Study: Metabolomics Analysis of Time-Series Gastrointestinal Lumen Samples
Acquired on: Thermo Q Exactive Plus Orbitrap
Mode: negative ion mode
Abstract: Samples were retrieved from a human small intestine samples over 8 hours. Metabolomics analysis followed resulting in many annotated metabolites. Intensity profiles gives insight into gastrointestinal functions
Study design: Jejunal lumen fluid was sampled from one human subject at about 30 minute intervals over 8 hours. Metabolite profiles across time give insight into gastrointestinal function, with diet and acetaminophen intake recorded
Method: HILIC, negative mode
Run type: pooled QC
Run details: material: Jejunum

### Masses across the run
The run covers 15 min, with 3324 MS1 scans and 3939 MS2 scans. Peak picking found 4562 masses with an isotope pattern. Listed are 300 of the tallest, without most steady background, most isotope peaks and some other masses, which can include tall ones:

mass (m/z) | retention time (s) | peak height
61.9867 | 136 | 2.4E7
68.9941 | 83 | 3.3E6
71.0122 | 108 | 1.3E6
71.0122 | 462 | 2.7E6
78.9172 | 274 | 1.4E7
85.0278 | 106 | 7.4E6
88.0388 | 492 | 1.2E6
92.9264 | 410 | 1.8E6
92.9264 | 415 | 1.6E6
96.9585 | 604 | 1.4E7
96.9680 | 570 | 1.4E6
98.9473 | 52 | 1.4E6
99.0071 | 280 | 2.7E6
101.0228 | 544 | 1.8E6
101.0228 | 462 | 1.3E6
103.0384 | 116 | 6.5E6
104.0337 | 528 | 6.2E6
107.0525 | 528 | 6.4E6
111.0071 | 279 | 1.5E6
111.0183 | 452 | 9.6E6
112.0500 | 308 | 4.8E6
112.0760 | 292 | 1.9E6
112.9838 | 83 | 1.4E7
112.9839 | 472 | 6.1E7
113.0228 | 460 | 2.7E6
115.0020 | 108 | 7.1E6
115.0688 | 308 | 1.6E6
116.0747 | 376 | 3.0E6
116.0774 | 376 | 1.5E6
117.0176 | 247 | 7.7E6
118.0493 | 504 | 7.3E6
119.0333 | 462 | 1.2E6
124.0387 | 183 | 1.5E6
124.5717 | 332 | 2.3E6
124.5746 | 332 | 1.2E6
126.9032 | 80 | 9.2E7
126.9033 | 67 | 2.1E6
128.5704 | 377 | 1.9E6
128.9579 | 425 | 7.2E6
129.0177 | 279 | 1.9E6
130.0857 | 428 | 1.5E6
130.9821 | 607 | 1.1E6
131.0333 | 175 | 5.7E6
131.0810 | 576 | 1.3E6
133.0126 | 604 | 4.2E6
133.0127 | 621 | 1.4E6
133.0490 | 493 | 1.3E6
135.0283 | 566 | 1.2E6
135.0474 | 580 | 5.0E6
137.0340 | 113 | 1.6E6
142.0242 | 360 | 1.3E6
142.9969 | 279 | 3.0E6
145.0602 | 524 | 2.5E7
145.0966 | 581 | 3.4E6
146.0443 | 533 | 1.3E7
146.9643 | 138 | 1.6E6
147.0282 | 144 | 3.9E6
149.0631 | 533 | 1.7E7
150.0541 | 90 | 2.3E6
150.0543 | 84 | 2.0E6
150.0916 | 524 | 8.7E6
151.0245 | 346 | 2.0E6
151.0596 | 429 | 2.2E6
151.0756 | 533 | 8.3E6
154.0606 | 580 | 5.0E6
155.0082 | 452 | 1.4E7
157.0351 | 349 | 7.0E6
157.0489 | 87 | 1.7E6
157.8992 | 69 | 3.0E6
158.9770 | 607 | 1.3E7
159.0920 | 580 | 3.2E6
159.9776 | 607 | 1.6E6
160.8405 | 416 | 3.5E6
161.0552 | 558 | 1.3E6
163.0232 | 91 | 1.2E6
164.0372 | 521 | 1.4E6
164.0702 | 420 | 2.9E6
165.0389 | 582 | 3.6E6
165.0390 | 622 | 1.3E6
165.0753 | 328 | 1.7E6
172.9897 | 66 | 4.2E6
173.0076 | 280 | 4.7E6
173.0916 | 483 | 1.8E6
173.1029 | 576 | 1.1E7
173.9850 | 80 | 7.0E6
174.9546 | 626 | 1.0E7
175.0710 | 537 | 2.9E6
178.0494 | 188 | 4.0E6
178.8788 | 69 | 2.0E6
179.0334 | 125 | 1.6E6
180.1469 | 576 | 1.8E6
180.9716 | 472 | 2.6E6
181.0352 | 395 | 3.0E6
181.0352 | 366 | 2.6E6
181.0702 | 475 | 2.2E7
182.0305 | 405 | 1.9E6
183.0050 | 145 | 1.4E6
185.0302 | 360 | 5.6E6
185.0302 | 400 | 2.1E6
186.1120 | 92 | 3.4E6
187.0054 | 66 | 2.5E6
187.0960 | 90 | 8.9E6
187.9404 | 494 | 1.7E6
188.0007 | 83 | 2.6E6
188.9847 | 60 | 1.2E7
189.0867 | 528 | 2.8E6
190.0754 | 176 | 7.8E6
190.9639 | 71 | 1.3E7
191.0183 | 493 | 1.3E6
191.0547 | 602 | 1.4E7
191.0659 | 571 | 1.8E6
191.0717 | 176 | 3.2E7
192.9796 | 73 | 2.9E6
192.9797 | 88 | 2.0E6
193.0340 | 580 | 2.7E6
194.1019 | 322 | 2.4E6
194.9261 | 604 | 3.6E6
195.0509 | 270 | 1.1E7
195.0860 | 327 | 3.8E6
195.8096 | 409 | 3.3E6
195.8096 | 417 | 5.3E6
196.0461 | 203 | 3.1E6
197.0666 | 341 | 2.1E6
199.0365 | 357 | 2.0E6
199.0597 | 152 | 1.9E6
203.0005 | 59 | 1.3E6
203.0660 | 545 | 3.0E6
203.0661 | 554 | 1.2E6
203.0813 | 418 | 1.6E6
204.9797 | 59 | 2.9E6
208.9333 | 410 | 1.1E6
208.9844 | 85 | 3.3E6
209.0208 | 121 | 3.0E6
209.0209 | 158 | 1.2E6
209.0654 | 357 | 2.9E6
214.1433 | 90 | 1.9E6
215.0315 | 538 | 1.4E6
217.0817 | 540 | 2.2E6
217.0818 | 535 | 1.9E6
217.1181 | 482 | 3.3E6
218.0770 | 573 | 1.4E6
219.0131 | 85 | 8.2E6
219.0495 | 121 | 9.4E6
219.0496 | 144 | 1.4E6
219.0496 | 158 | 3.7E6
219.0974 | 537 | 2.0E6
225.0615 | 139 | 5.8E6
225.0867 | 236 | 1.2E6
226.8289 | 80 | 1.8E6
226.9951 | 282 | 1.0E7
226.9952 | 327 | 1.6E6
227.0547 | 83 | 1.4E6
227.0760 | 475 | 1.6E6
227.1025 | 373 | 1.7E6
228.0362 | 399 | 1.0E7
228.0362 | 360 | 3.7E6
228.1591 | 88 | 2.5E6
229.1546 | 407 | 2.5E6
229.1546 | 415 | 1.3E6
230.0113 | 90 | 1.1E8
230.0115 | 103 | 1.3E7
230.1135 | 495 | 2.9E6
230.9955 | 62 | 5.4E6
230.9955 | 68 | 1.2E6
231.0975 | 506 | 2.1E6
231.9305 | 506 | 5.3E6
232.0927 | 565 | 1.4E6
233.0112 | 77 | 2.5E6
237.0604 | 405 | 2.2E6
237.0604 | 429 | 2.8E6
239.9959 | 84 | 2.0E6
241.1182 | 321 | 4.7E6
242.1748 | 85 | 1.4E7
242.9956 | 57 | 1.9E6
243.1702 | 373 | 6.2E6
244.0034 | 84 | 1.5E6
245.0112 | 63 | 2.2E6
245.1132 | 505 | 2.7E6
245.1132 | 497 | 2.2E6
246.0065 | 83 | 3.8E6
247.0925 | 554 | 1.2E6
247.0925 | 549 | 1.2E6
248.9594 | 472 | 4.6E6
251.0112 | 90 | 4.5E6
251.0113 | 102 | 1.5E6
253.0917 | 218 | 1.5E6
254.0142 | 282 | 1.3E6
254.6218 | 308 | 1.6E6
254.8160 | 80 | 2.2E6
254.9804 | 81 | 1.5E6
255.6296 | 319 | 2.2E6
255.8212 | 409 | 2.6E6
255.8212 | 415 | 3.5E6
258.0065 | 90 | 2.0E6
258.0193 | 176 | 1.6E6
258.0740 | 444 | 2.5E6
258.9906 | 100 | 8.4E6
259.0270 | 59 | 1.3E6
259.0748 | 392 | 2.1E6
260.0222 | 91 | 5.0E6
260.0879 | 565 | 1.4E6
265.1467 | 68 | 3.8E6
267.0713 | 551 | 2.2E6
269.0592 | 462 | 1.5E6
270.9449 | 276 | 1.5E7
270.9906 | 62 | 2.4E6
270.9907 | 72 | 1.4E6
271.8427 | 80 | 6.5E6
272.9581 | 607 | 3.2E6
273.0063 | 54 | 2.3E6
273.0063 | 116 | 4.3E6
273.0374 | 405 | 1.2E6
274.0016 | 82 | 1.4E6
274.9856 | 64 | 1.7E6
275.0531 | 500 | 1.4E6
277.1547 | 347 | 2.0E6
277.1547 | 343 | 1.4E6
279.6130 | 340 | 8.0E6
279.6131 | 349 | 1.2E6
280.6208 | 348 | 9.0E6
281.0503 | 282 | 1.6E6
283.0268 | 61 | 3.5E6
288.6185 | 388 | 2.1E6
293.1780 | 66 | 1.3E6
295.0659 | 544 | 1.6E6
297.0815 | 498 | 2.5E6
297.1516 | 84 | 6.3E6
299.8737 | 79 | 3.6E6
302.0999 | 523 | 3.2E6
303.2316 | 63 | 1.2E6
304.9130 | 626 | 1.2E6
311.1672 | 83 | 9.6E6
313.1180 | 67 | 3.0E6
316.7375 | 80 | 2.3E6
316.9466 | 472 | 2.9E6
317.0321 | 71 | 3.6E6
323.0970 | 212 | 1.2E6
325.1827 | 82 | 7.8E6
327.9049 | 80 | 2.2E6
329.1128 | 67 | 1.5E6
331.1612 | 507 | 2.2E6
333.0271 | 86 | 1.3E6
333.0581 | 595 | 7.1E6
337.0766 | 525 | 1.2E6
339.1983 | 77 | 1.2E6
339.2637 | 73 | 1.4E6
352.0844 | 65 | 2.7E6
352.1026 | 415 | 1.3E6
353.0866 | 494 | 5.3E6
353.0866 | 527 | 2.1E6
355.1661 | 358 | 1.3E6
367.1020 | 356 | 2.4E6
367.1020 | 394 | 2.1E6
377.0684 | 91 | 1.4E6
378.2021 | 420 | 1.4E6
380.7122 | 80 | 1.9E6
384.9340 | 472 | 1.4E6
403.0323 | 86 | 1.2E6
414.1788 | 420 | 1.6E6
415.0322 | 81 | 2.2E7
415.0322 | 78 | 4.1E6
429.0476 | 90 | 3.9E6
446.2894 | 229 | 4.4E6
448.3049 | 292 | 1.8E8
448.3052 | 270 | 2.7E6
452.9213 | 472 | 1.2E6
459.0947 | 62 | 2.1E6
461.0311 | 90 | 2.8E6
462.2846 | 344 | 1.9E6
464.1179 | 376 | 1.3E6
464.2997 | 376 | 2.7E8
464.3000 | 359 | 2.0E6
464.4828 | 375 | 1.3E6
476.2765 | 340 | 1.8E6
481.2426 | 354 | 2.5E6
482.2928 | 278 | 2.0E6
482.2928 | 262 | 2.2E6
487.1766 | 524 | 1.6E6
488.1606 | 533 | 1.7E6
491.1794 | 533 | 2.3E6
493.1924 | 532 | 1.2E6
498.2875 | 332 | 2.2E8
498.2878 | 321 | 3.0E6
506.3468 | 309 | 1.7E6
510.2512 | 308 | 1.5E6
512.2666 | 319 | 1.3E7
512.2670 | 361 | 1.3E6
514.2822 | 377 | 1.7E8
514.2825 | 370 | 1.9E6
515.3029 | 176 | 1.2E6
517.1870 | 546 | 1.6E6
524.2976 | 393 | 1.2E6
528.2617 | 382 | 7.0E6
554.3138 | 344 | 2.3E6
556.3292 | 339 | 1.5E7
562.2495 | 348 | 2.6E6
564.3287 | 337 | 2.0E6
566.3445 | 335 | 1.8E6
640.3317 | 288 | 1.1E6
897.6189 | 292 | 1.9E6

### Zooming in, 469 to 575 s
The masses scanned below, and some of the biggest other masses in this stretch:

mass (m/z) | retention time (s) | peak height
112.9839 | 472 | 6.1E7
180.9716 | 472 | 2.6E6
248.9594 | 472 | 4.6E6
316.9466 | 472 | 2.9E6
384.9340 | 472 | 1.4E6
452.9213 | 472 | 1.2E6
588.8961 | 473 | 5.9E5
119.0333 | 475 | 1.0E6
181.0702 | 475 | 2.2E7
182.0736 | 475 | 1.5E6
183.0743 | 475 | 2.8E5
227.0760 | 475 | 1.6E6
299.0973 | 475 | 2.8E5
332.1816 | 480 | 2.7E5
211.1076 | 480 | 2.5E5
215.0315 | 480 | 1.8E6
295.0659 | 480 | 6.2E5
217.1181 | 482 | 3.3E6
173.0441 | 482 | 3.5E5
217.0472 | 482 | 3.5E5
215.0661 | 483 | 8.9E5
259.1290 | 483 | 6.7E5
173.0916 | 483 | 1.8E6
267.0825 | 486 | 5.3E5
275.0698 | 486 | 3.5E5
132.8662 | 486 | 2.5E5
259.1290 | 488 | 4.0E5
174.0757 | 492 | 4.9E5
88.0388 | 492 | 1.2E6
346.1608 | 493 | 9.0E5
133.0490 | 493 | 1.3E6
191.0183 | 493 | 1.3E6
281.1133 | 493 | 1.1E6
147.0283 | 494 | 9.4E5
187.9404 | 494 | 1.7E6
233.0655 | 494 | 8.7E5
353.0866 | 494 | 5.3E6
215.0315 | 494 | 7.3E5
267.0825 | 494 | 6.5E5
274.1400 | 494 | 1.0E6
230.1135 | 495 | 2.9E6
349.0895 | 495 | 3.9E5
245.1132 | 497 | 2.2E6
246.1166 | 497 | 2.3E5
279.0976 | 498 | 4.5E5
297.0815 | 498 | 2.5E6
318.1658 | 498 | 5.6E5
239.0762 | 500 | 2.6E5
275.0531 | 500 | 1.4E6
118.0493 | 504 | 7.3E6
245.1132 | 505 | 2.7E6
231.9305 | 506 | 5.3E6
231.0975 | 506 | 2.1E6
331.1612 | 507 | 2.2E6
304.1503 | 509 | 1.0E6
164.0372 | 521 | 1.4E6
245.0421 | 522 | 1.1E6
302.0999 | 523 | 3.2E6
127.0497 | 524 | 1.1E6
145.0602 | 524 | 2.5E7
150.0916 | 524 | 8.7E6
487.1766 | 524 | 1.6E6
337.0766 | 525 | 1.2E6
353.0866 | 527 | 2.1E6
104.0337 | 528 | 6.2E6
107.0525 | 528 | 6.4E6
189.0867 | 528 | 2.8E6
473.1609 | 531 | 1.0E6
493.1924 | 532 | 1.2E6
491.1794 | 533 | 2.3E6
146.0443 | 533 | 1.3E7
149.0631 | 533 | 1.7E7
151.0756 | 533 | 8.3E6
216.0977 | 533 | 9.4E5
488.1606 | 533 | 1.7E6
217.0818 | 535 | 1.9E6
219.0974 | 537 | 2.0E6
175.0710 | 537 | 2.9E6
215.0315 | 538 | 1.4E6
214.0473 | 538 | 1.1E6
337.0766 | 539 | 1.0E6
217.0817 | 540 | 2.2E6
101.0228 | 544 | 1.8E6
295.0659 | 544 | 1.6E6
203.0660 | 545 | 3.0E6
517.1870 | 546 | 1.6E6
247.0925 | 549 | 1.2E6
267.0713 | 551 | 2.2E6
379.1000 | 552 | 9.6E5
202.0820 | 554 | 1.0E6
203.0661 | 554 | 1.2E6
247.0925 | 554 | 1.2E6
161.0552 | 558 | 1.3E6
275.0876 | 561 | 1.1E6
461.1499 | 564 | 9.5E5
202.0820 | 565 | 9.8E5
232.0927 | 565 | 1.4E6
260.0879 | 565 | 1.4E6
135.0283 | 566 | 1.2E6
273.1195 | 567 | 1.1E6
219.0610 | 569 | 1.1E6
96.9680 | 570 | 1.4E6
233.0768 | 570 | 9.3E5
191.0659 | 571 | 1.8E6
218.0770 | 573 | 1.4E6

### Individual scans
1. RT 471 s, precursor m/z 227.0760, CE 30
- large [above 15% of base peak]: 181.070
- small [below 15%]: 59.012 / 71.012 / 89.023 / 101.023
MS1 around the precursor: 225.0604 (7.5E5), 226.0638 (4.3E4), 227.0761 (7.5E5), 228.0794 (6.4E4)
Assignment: The ion is C7H15O8-. Likely class: Organooxygen compounds.
Annotated peaks:
  59.012 C2H3O2-
  71.012 C3H3O2-
  89.023 C3H5O3-
  101.023 C4H5O3-
  181.070 C6H13O6- (CH2O2 lost)

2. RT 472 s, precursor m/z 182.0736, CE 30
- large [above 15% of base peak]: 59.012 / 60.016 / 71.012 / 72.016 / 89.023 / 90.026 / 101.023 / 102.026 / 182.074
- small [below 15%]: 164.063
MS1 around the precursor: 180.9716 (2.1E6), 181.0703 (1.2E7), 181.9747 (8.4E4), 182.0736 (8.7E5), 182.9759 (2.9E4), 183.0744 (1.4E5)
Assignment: The ion is C6H13O6-. The selected precursor is its M+1 isotope peak.

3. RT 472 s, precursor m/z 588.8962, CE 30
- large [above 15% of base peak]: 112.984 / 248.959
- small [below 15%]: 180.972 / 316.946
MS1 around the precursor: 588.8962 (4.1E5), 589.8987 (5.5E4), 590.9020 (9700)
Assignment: Reads as inorganic or metal-containing ion.

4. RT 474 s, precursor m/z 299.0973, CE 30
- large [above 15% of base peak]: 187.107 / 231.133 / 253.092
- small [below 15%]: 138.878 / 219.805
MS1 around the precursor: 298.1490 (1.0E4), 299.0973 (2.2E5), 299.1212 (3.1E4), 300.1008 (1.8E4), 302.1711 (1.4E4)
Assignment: Ion formula probably C10H19O10-.
Annotated peaks:
  253.092 C9H17O8- (CH2O2 lost)

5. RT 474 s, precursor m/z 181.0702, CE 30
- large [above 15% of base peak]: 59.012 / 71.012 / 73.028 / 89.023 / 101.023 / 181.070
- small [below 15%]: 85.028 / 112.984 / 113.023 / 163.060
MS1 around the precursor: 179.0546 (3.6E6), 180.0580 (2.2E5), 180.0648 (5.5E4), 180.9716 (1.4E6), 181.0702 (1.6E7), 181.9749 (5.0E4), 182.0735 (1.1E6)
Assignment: [M-H]- of C6H14O6. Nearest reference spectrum Mannitol, OCC(O)C(O)C(O)C(O)CO; the fit is partial, so an isomer is as likely.
Annotated peaks:
  59.012 C2H3O2-
  71.012 C3H3O2-
  73.028 C3H5O2-
  85.028 C4H5O2-
  89.023 C3H5O3- (C3H8O3 lost)
  101.023 C4H5O3-
  113.023 C5H5O3-
  163.060 C6H11O5- (H2O lost)
  181.070 C6H13O6- precursor

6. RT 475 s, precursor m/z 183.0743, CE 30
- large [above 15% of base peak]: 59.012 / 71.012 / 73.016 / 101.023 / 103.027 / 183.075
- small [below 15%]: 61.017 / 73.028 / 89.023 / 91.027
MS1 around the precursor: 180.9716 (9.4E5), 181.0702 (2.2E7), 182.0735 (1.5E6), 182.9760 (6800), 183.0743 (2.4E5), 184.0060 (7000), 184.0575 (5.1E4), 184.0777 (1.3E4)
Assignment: Low-mass fragments fit 89.023 C3H5O3-, 73.028 C3H5O2-, 71.012 C3H3O2-, 59.012 C2H3O2-. Commonly read as 89.023 (lactate), though other structures fit. Formula: undetermined. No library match.

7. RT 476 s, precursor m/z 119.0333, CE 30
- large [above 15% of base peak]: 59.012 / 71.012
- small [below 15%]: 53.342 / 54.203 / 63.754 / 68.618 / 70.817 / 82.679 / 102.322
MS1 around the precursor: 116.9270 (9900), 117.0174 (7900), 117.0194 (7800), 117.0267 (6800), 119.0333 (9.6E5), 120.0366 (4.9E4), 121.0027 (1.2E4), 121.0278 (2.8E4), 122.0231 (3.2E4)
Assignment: The ion is C4H7O4-.
Annotated peaks:
  59.012 C2H3O2- (C2H4O2 lost)
  71.012 C3H3O2- (CH4O2 lost)

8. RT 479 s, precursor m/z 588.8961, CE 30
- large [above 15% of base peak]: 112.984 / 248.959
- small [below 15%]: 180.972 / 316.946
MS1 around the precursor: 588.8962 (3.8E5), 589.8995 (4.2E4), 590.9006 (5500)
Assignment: Reads as inorganic or metal-containing ion.

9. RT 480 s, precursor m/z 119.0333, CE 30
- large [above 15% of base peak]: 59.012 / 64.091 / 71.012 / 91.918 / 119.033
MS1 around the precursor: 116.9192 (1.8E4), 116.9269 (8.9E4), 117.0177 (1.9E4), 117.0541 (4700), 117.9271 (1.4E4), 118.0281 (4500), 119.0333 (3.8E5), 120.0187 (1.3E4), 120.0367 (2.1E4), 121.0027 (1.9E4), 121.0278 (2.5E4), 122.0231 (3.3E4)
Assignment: Ion formula probably C4H7O4-.
Annotated peaks:
  59.012 C2H3O2- (C2H4O2 lost)
  71.012 C3H3O2- (CH4O2 lost)
  119.033 C4H7O4- precursor

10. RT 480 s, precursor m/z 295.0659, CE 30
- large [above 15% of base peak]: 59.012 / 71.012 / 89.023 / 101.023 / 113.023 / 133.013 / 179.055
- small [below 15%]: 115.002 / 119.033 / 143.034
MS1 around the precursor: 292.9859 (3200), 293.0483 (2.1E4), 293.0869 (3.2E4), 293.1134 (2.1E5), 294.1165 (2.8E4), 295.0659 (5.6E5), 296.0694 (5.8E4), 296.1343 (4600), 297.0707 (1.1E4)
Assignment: Ion C10H15O10-, likely [M-H]- of C10H16O10; structure open.
Annotated peaks:
  59.012 C2H3O2-
  71.012 C3H3O2-
  89.023 C3H5O3-
  101.023 C4H5O3-
  113.023 C5H5O3-
  115.002 C4H3O4-
  119.033 C4H7O4-
  133.013 C4H5O5-
  143.034 C6H7O4-
  179.055 C6H11O6-
Candidates for C10H16O10 [M-H]-, with the chance of each:
  0.11 Malic acid-1-O-glucopyranoside, O=C(O)CC(OC1OC(CO)C(O)C(O)C1O)C(=O)O
  0.07 O=C(O)CC(O)C(=O)OCC1(O)OC(CO)C(O)C1O (in silico)
  0.07 O=C(O)CC(O)C(=O)OCC1OC(O)C(O)C(O)C1O
  0.05 O=CC(OC(=O)C(O)CC(=O)O)C(O)C(O)C(O)CO
  0.70 none of these

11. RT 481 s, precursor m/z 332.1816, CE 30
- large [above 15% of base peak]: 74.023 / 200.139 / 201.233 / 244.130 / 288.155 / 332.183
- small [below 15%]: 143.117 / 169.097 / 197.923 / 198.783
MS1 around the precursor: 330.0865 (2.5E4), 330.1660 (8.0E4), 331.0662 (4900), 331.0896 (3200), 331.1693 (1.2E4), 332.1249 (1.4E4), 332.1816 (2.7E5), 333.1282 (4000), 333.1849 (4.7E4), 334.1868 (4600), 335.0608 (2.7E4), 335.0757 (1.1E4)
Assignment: Losses from the precursor: C5H8O4 to 200.139. Low-mass fragments fit 74.023 C2H4NO2-. Commonly read as 74.023 (glycinate), though other structures fit. Ranked ion formulas (unconfirmed): C14H26N3O6- 0.42. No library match.

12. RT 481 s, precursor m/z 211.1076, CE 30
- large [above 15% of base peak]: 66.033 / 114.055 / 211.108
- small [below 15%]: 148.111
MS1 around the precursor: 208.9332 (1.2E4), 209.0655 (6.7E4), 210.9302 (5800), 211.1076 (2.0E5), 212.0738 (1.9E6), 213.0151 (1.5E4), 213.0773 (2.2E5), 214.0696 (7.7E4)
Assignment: Ion C10H15N2O3-, likely [M-H]- of C10H16N2O3; structure open.
Annotated peaks:
  66.033 C4H4N-
  114.055 C5H8NO2- (C5H7NO lost)
  211.108 C10H15N2O3- precursor
Candidates for C10H16N2O3 [M-H]-, with the chance of each:
  0.35 Pro-Pro, O=C(O)C1CCCN1C(=O)C1CCCN1
  0.04 CC1CC1NC(=O)NC(C(=O)O)C1CC1
  0.03 2-(cyclobutylcarbamoylamino)-2-cyclopropylacetic acid, O=C(NC1CCC1)NC(C(=O)O)C1CC1
  0.58 none of these

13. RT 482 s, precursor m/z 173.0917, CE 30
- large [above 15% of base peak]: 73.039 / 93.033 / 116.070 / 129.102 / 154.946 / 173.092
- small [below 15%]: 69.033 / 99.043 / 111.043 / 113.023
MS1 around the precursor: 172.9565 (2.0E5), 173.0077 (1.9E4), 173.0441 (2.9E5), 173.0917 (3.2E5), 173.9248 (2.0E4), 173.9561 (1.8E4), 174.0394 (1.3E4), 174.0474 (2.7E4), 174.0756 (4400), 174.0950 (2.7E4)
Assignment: Tentatively Gly-Val, CC(C)C(NC(=O)CN)C(=O)O or a related isomer (C7H14N2O3, [M-H]-). The spectrum may be mixed.
Annotated peaks:
  69.033 C4H5O-
  73.039 C2H5N2O-
  93.033 C6H5O-
  99.043 C5H7O2- (C2H6N2O lost)
  111.043 C6H7O2- (CH6N2O lost)
  113.023 C5H5O3- (C2H8N2 lost)
  116.070 C5H10NO2- (C2H3NO lost)
  129.102 C6H13N2O- (CO2 lost)
  173.092 C7H13N2O3- precursor
Candidates for C7H14N2O3 [M-H]-, with the chance of each:
  0.23 Gly-Val, CC(C)C(NC(=O)CN)C(=O)O
  0.04 Glycylnorvaline, CCCC(NC(=O)CN)C(=O)O
  0.73 none of these

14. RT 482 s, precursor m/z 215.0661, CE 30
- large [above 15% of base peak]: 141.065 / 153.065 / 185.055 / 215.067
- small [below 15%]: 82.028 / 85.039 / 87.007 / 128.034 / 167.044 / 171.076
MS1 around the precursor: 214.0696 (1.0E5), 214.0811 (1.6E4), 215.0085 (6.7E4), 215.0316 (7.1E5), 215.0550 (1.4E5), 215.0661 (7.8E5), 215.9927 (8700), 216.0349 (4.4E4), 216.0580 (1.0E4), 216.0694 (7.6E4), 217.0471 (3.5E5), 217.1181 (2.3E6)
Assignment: [M-H]- of C8H12N2O5; probably O=C1CCC(C(=O)NC(CO)C(=O)O)N1 or a near isomer. Likely class: Carboxylic acids and derivatives. The spectrum may be mixed.
Annotated peaks:
  82.028 C4H4NO-
  128.034 C5H6NO3- (C3H5NO2 lost)
  141.065 C6H9N2O2- (C2H2O3 lost)
  153.065 C7H9N2O2- (CH2O3 lost)
  171.076 C7H11N2O3- (CO2 lost)
  185.055 C7H9N2O4- (CH2O lost)
  215.067 C8H11N2O5- precursor

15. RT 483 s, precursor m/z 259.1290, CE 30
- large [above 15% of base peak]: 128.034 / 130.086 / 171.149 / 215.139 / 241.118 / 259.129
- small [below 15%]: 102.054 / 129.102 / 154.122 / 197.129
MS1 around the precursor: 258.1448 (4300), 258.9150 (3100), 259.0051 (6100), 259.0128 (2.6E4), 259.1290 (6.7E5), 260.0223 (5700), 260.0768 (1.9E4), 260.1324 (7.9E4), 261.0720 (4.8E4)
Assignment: Tentatively Leu-Glu, CC(C)CC(N)C(=O)NC(CCC(=O)O)C(=O)O or a related isomer (C11H20N2O5, [M-H]-). Likely class: Carboxylic acids and derivatives.
Annotated peaks:
  102.054 C4H8NO2-
  128.034 C5H6NO3-
  129.102 C6H13N2O-
  130.086 C6H12NO2-
  171.149 C9H19N2O- (C2O4 lost)
  197.129 C10H17N2O2- (CH2O3 lost)
  215.139 C10H19N2O3- (CO2 lost)
  241.118 C11H17N2O4- (H2O lost)
  259.129 C11H19N2O5- precursor
Candidates for C11H20N2O5 [M-H]-, with the chance of each:
  0.10 Leu-Glu, CC(C)CC(N)C(=O)NC(CCC(=O)O)C(=O)O
  0.07 Isoleucylglutamate, CCC(C)C(N)C(=O)NC(CCC(=O)O)C(=O)O
  0.83 none of these

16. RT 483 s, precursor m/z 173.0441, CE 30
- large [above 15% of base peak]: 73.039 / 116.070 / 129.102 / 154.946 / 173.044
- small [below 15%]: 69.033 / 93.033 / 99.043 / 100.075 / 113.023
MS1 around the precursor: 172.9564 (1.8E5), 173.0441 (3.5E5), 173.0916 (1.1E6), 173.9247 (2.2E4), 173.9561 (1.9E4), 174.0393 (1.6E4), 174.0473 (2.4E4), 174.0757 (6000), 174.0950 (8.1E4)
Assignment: The ion is C7H9O5-. May be an in-source fragment. Much of the strong signal is not assigned to this ion. The spectrum may be mixed.

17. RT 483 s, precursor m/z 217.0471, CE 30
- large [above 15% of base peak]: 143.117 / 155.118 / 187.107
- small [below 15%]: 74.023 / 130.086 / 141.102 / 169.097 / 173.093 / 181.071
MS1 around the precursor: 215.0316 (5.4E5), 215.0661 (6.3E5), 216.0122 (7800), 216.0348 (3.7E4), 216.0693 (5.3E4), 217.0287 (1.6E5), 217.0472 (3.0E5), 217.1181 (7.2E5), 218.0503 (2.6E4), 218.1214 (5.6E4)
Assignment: The ion is C6H14ClO6-. Much of the strong signal is not assigned to this ion. The spectrum may be mixed.

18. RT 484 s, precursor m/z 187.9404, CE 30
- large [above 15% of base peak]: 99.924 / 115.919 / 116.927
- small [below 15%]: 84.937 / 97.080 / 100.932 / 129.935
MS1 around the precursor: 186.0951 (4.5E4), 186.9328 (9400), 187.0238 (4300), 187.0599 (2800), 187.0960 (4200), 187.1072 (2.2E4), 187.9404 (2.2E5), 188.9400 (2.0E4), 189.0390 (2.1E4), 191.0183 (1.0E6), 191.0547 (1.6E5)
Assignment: Reads as inorganic or metal-containing ion.

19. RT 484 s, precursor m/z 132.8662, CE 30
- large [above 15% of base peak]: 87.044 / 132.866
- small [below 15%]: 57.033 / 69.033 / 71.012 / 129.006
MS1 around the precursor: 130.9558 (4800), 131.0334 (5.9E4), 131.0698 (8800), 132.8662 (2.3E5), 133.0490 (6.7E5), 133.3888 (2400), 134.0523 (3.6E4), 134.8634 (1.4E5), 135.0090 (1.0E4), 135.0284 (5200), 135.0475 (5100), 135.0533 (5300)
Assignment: Formula: undetermined. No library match. The spectrum may be mixed.

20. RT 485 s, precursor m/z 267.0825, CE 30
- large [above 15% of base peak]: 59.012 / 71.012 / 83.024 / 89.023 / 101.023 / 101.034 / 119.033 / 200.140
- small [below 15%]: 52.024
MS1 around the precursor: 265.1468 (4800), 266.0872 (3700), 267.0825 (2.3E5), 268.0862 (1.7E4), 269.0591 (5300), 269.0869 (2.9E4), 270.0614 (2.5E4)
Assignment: Tentatively 2-(carbamoylamino)-2-deoxy-galactopyranose, NC(=O)NC1C(O)OC(CO)C(O)C1O or a related isomer (C7H14N2O6, [M+HCOO]-).
Annotated peaks:
  59.012 C2H3O2-
  71.012 C3H3O2-
  83.024 C3H3N2O-
  89.023 C3H5O3-
  101.023 C4H5O3-
  101.034 C3H5N2O2-
  119.033 C4H7O4-
Candidates for C7H14N2O6 [M+HCOO]-, with the chance of each:
  0.25 2-(carbamoylamino)-2-deoxy-galactopyranose, NC(=O)NC1C(O)OC(CO)C(O)C1O
  0.14 Antibiotic SF 1933, NC(=O)NC(C=O)C(O)C(O)C(O)CO
  0.07 NC(=O)NC1OC(CO)C(O)C(O)C1O
  0.05 NC(=O)C1(O)OC(CO)C(O)C(O)C1N
  0.49 none of these

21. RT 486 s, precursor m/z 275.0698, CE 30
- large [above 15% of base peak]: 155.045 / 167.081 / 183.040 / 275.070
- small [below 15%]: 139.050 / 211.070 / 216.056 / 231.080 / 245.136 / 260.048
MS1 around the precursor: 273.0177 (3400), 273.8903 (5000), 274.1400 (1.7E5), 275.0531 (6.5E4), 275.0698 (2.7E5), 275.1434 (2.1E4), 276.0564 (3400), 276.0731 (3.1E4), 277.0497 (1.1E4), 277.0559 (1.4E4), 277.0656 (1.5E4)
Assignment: Ion C10H15N2O5S-, likely [M-H]- of C10H16N2O5S; structure open. Likely class: Carboxylic acids and derivatives.
Annotated peaks:
  139.050 C6H7N2O2-
  155.045 C6H7N2O3-
  167.081 C8H11N2O2-
  183.040 C7H7N2O4- (C3H8OS lost)
  211.070 C9H11N2O4- (CH4OS lost)
  231.080 C9H15N2O3S- (CO2 lost)
  275.070 C10H15N2O5S- precursor
Candidates for C10H16N2O5S [M-H]-, with the chance of each:
  0.13 CS(=O)CCC(NC(=O)C1CCC(=O)N1)C(=O)O (in silico)
  0.87 none of these

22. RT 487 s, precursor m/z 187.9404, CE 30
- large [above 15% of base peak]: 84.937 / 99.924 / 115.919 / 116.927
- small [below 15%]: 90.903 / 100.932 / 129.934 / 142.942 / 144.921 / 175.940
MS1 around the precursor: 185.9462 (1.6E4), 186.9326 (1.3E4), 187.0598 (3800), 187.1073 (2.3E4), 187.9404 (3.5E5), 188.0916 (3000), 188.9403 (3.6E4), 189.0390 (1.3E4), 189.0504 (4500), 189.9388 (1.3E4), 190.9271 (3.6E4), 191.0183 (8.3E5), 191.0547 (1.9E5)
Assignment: Reads as inorganic or metal-containing ion.

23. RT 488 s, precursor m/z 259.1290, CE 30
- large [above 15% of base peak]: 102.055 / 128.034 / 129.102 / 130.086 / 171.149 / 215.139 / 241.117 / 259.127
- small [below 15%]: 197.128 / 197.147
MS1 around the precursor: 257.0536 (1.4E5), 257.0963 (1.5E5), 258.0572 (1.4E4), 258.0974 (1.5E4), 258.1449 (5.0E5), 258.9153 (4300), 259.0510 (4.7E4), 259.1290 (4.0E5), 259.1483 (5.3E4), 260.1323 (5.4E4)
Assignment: Tentatively Leu-Glu, CC(C)CC(N)C(=O)NC(CCC(=O)O)C(=O)O or a related isomer (C11H20N2O5, [M-H]-). Likely class: Carboxylic acids and derivatives.
Annotated peaks:
  102.055 C4H8NO2-
  128.034 C5H6NO3-
  129.102 C6H13N2O-
  130.086 C6H12NO2-
  171.149 C9H19N2O- (C2O4 lost)
  197.128 C10H17N2O2- (CH2O3 lost)
  215.139 C10H19N2O3- (CO2 lost)
  241.117 C11H17N2O4- (H2O lost)
  259.127 C11H19N2O5- precursor
Candidates for C11H20N2O5 [M-H]-, with the chance of each:
  0.10 Leu-Glu, CC(C)CC(N)C(=O)NC(CCC(=O)O)C(=O)O
  0.07 Isoleucylglutamate, CCC(C)C(N)C(=O)NC(CCC(=O)O)C(=O)O
  0.83 none of these

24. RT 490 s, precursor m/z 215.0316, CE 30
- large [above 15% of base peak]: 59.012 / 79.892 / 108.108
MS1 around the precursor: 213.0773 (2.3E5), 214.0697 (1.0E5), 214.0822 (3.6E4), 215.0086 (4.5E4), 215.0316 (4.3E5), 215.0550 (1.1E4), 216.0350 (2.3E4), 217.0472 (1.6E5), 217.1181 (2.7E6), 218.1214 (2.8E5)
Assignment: Ion formula probably C5H12O7P-.

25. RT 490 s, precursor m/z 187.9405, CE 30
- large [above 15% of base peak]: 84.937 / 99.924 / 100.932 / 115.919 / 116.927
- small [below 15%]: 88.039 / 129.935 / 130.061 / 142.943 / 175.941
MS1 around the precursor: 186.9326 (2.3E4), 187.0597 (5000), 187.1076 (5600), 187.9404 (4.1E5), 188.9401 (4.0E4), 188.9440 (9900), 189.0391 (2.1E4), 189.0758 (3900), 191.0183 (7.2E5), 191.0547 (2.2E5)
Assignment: Reads as inorganic or metal-containing ion.

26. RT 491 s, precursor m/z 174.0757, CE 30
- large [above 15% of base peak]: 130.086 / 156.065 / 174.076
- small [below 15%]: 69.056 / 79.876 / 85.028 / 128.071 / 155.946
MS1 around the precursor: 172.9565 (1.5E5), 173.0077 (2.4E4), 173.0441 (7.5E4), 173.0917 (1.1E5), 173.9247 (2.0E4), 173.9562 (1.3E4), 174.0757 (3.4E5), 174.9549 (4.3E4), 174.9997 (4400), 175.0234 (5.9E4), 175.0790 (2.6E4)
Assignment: Ion C7H12NO4-, likely [M-H]- of C7H13NO4; structure open. Likely class: Carboxylic acids and derivatives.
Annotated peaks:
  130.086 C6H12NO2- (CO2 lost)
  156.065 C7H10NO3- (H2O lost)
  174.076 C7H12NO4- precursor
Candidates for C7H13NO4 [M-H]-, with the chance of each:
  0.28 2-(dimethylamino)pentanedioic acid, CN(C)C(CCC(=O)O)C(=O)O
  0.10 2-(ethylamino)pentanedioic acid, CCNC(CCC(=O)O)C(=O)O
  0.62 none of these

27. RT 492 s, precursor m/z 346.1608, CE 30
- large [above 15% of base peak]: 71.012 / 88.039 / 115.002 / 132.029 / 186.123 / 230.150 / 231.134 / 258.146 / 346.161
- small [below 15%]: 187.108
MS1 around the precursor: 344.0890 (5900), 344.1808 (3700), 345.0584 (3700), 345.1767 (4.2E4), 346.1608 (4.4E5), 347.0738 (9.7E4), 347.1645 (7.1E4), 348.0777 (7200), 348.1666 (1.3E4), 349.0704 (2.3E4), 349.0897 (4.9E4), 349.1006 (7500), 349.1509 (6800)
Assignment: The ion is C14H24N3O7-. Likely class: Polypeptides.
Annotated peaks:
  71.012 C3H3O2-
  88.039 C3H6NO2-
  115.002 C4H3O4-
  132.029 C4H6NO4-
  186.123 C8H16N3O2-
  187.108 C8H15N2O3-
  231.134 C10H19N2O4-
  346.161 C14H24N3O7- precursor

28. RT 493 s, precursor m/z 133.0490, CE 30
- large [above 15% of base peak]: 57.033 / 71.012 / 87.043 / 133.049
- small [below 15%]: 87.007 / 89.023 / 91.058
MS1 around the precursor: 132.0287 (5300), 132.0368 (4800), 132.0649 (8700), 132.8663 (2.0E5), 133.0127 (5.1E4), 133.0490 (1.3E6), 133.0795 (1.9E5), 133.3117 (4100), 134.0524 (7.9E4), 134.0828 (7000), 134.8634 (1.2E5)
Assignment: The ion is C5H9O4-.
Annotated peaks:
  57.033 C3H5O- (C2H4O3 lost)
  71.012 C3H3O2- (C2H6O2 lost)
  87.007 C3H3O3- (C2H6O lost)
  87.043 C4H7O2- (CH2O2 lost)
  89.023 C3H5O3- (C2H4O lost)
  133.049 C5H9O4- precursor

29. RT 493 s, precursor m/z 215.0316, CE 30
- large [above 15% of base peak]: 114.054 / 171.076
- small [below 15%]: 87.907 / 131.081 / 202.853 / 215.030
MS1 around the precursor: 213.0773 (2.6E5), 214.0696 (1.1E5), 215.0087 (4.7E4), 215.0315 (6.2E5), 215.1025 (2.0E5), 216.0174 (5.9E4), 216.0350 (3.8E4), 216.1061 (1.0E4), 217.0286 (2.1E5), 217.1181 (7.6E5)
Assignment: Ion formula probably C5H12O7P-.

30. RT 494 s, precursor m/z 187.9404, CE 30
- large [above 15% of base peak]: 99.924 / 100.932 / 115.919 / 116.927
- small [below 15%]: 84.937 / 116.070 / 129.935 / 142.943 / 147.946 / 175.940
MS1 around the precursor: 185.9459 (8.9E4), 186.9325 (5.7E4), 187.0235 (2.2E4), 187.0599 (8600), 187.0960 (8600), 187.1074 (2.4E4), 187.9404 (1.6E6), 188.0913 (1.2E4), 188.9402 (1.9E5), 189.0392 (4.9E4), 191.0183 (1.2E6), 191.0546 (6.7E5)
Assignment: Reads as inorganic or metal-containing ion.

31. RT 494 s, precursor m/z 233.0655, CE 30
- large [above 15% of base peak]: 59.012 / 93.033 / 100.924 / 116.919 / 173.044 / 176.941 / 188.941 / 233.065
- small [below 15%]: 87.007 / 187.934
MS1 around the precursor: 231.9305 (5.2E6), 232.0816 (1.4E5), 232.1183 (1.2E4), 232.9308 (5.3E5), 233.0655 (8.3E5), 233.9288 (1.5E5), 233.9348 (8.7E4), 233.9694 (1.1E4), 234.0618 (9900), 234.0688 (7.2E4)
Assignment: The ion is C9H13O7-.
Annotated peaks:
  59.012 C2H3O2-
  87.007 C3H3O3-
  93.033 C6H5O-
  173.044 C7H9O5- (C2H4O2 lost)
  233.065 C9H13O7- precursor

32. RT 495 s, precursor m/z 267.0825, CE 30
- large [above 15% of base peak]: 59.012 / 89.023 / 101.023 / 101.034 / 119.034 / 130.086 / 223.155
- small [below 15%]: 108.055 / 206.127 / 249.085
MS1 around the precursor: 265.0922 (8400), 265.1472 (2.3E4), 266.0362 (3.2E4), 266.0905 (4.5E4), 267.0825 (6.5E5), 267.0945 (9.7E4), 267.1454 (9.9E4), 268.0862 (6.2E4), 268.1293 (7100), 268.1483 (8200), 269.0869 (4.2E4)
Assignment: Ion C8H15N2O8-, likely [M+HCOO]- of C7H14N2O6; structure open. Likely class: Organooxygen compounds.
Annotated peaks:
  59.012 C2H3O2-
  89.023 C3H5O3-
  101.023 C4H5O3-
  101.034 C3H5N2O2-
  119.034 C4H7O4-
  130.086 C6H12NO2-
Candidates for C7H14N2O6 [M+HCOO]-, with the chance of each:
  0.18 2-(carbamoylamino)-2-deoxy-galactopyranose, NC(=O)NC1C(O)OC(CO)C(O)C1O
  0.15 Antibiotic SF 1933, NC(=O)NC(C=O)C(O)C(O)C(O)CO
  0.10 NC(=O)NC1OC(CO)C(O)C(O)C1O
  0.57 none of these

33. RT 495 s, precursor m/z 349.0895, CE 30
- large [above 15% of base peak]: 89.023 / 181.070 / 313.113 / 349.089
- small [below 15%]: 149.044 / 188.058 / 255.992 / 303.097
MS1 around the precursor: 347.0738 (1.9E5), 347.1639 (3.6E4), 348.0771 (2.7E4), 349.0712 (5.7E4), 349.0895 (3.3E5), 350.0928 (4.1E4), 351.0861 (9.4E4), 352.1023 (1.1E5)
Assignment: Losses from the precursor: HCl to 313.113. Low-mass fragments fit 89.023 C3H5O3-. Commonly read as 89.023 (lactate), though other structures fit. Ranked ion formulas (unconfirmed): C11H22ClO10- 0.17. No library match.

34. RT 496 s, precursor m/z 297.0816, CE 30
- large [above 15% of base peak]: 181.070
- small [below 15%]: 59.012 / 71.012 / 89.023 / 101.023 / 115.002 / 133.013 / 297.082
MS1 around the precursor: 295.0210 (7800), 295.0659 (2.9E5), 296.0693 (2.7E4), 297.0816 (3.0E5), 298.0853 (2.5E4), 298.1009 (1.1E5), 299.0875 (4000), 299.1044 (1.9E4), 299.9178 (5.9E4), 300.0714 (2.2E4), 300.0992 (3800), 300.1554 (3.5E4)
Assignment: The ion is C10H17O10-.
Annotated peaks:
  71.012 C3H3O2-
  101.023 C4H5O3-
  181.070 C6H13O6-
  297.082 C10H17O10- precursor

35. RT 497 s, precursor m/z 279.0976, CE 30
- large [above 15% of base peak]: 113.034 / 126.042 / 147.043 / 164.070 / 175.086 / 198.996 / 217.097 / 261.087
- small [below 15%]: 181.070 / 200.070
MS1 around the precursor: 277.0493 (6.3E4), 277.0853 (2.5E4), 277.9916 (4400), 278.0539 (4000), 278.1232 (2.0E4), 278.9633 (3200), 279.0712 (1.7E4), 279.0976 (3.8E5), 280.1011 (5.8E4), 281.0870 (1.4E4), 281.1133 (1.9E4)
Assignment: Level 2: Asp-Phe | C13H16N2O5 | [M-H]- | NC(CC(=O)O)C(=O)NC(Cc1ccccc1)C(=O)O. Class: Carboxylic acids and derivatives.
Annotated peaks:
  113.034 C4H5N2O2-
  147.043 C9H7O2- (*C(Cc1ccccc1)C(=O)O)
  164.070 C9H10NO2- (*NC(Cc1ccccc1)C(=O)O)
  175.086 C10H11N2O-
  200.070 C12H10NO2- (CH5NO3 lost)
  217.097 C12H13N2O2- (CH2O3 lost)
  261.087 C13H13N2O4- (H2O lost)

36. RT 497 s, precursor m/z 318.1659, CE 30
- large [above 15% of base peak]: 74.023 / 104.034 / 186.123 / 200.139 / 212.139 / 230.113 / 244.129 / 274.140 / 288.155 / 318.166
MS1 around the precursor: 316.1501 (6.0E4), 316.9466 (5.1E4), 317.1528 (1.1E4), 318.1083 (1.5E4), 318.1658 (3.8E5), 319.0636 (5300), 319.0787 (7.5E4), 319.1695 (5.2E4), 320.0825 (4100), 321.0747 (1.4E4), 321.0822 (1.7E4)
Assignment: The ion is C13H24N3O6-. Likely class: Polypeptides.
Annotated peaks:
  74.023 C2H4NO2-
  104.034 C3H6NO3-
  186.123 C8H16N3O2-
  200.139 C9H18N3O2-
  212.139 C10H18N3O2-
  230.113 C9H16N3O4- (C4H8O2 lost)
  244.129 C10H18N3O4- (C3H6O2 lost)
  274.140 C11H20N3O5- (C2H4O lost)
  288.155 C12H22N3O5- (CH2O lost)
  318.166 C13H24N3O6- precursor

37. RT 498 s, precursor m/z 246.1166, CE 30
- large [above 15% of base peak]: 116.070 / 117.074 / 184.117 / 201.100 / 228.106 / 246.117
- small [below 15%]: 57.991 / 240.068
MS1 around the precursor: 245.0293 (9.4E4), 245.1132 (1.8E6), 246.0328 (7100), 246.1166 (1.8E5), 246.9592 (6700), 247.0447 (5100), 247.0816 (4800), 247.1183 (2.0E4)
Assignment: The ion is C10H17N2O5-. The selected precursor is its M+1 isotope peak.

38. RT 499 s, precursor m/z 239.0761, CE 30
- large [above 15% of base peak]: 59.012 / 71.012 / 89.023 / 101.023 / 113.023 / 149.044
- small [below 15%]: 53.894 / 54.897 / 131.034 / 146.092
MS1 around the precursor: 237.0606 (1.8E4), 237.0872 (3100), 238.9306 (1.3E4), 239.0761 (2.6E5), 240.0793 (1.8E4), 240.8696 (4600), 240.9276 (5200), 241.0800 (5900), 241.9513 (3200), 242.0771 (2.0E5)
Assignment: The ion is C8H15O8-.
Annotated peaks:
  59.012 C2H3O2-
  71.012 C3H3O2-
  89.023 C3H5O3-
  101.023 C4H5O3-
  113.023 C5H5O3-
  131.034 C5H7O4-
  149.044 C5H9O5- (C3H6O3 lost)
Candidates for C8H16O8 [M-H]-, with the chance of each:
  0.10 2-(2,2-dihydroxyethoxy)-6-(hydroxymethyl)oxane-3,4,5-triol, OCC1OC(OCC(O)O)C(O)C(O)C1O
  0.06 glycero-galacto-Octulose, OCC(O)C1OC(O)(CO)C(O)C(O)C1O
  0.05 2-(1,2-dihydroxyethoxy)-6-(hydroxymethyl)oxane-3,4,5-triol, OCC(O)OC1OC(CO)C(O)C(O)C1O
  0.04 6-(1,2,3-trihydroxypropyl)oxane-2,3,4,5-tetrol, OCC(O)C(O)C1OC(O)C(O)C(O)C1O
  0.75 none of these

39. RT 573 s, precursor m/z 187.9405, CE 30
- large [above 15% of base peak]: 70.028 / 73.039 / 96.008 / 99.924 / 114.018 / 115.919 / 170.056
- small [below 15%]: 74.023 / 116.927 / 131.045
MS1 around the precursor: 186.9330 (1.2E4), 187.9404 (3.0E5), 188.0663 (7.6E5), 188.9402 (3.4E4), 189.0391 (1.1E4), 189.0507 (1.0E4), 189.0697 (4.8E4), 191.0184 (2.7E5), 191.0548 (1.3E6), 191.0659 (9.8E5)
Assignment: Reads as metal adduct ion. The spectrum may be mixed.

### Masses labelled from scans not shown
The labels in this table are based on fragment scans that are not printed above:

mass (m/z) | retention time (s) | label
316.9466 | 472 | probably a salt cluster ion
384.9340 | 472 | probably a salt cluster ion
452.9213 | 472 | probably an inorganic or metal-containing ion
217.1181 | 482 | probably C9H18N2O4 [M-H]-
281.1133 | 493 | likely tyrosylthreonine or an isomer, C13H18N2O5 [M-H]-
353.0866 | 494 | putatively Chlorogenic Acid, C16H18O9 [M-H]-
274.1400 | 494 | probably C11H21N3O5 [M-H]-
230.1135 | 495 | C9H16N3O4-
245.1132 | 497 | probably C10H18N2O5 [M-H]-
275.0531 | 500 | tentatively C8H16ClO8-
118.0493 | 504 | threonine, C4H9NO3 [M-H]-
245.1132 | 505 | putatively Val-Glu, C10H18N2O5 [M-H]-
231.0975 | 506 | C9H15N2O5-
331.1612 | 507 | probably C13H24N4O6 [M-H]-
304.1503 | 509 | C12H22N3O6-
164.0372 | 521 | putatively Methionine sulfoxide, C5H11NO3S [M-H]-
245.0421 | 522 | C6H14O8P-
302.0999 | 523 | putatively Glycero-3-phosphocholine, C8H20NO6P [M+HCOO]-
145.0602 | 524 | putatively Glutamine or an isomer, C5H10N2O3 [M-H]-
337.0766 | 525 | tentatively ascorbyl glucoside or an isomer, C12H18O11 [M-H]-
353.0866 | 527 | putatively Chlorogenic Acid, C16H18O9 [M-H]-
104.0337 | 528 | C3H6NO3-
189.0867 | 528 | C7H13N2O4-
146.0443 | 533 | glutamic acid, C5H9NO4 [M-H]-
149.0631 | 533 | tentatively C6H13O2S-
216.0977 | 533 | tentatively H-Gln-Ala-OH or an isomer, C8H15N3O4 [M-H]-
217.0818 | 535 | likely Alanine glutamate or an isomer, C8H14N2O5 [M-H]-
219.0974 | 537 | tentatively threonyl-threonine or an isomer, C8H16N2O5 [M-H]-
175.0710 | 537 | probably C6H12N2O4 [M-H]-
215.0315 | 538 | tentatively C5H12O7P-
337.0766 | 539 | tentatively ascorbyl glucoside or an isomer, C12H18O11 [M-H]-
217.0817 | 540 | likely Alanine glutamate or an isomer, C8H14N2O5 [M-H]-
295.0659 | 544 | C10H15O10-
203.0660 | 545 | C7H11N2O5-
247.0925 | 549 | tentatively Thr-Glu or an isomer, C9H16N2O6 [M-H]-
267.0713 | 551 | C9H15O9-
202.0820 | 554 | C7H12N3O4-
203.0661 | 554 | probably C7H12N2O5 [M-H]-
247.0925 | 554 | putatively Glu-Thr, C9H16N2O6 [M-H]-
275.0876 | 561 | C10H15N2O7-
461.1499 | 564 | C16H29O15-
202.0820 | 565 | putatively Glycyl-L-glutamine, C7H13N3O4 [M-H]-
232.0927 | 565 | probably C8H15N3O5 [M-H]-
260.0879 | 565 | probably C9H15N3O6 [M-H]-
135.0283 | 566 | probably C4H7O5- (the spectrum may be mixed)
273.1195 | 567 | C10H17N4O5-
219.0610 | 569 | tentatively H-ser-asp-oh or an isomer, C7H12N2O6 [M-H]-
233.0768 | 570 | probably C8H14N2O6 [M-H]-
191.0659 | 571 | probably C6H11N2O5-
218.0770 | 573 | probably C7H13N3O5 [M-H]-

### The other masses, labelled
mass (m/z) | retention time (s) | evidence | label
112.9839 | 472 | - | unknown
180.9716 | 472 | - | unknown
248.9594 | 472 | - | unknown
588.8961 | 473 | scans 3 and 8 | probably an inorganic or metal-containing ion
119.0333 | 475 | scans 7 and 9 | C4H7O4-
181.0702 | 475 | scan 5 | tentatively Mannitol or an isomer, C6H14O6 [M-H]-
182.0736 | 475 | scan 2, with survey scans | probably an isotope peak of 181.0702
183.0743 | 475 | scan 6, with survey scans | probably an isotope peak of 181.0702
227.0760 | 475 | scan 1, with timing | probably [M+HCOO]- of the molecule that gives 181.0702 (tentatively Mannitol or an isomer)
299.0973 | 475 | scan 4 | tentatively C10H19O10-
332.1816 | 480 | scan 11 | unknown
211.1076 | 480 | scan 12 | probably C10H16N2O3 [M-H]-
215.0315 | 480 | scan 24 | tentatively C5H12O7P-
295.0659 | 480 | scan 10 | probably C10H16O10 [M-H]-
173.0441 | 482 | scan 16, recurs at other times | probably C7H9O5- (the spectrum may be mixed) (perhaps background, or a peak's tail)
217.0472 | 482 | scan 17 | probably C6H14ClO6- (the spectrum may be mixed)
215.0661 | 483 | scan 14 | likely O=C1CCC(C(=O)NC(CO)C(=O)O)N1 or an isomer, C8H12N2O5 [M-H]- (the spectrum may be mixed)
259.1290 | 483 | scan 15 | tentatively Leu-Glu or an isomer, C11H20N2O5 [M-H]-
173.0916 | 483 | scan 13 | tentatively Gly-Val or an isomer, C7H14N2O3 [M-H]- (the spectrum may be mixed)
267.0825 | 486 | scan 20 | tentatively 2-(carbamoylamino)-2-deoxy-galactopyranose or an isomer, C7H14N2O6 [M+HCOO]-
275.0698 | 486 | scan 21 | probably C10H16N2O5S [M-H]-
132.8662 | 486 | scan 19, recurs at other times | unknown (perhaps background, or a peak's tail)
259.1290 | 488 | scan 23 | tentatively Leu-Glu or an isomer, C11H20N2O5 [M-H]-
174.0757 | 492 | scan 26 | probably C7H13NO4 [M-H]-
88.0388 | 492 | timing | probably an in-source fragment of the molecule that gives 346.1608 (C14H24N3O7-)
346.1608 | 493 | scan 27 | C14H24N3O7-
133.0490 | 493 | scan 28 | C5H9O4-
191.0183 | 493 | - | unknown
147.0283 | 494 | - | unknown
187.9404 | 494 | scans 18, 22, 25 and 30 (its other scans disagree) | probably an inorganic or metal-containing ion
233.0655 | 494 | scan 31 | C9H13O7-
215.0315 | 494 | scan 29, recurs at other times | tentatively C5H12O7P- (perhaps background, or a peak's tail)
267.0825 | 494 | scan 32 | probably C7H14N2O6 [M+HCOO]-
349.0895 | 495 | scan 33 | unknown
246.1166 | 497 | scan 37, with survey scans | probably an isotope peak of 245.1132
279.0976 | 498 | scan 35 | putatively Asp-Phe, C13H16N2O5 [M-H]-
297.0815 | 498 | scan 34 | C10H17O10-
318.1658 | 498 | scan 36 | C13H24N3O6-
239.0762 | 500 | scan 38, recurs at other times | C8H15O8- (perhaps background, or a peak's tail)
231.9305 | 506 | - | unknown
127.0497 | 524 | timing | probably [M-H-H2O]- of the molecule that gives 145.0602 (putatively Glutamine or an isomer)
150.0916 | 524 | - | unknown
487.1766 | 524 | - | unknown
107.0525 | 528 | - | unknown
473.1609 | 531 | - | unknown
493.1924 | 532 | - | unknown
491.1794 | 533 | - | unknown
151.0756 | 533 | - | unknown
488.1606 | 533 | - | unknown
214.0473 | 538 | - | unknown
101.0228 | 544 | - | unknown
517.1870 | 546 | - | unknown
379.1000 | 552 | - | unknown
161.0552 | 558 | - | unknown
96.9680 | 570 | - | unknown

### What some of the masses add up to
- At 475 s, 2 masses probably come from one molecule, tentatively Mannitol or an isomer (C6H14O6): 181.0702 [M-H]- and 227.0760 [M+HCOO]-.
- At 524 s, 2 masses probably come from one molecule, putatively Glutamine or an isomer (C5H10N2O3): 145.0602 [M-H]- and 127.0497 [M-H-H2O]-.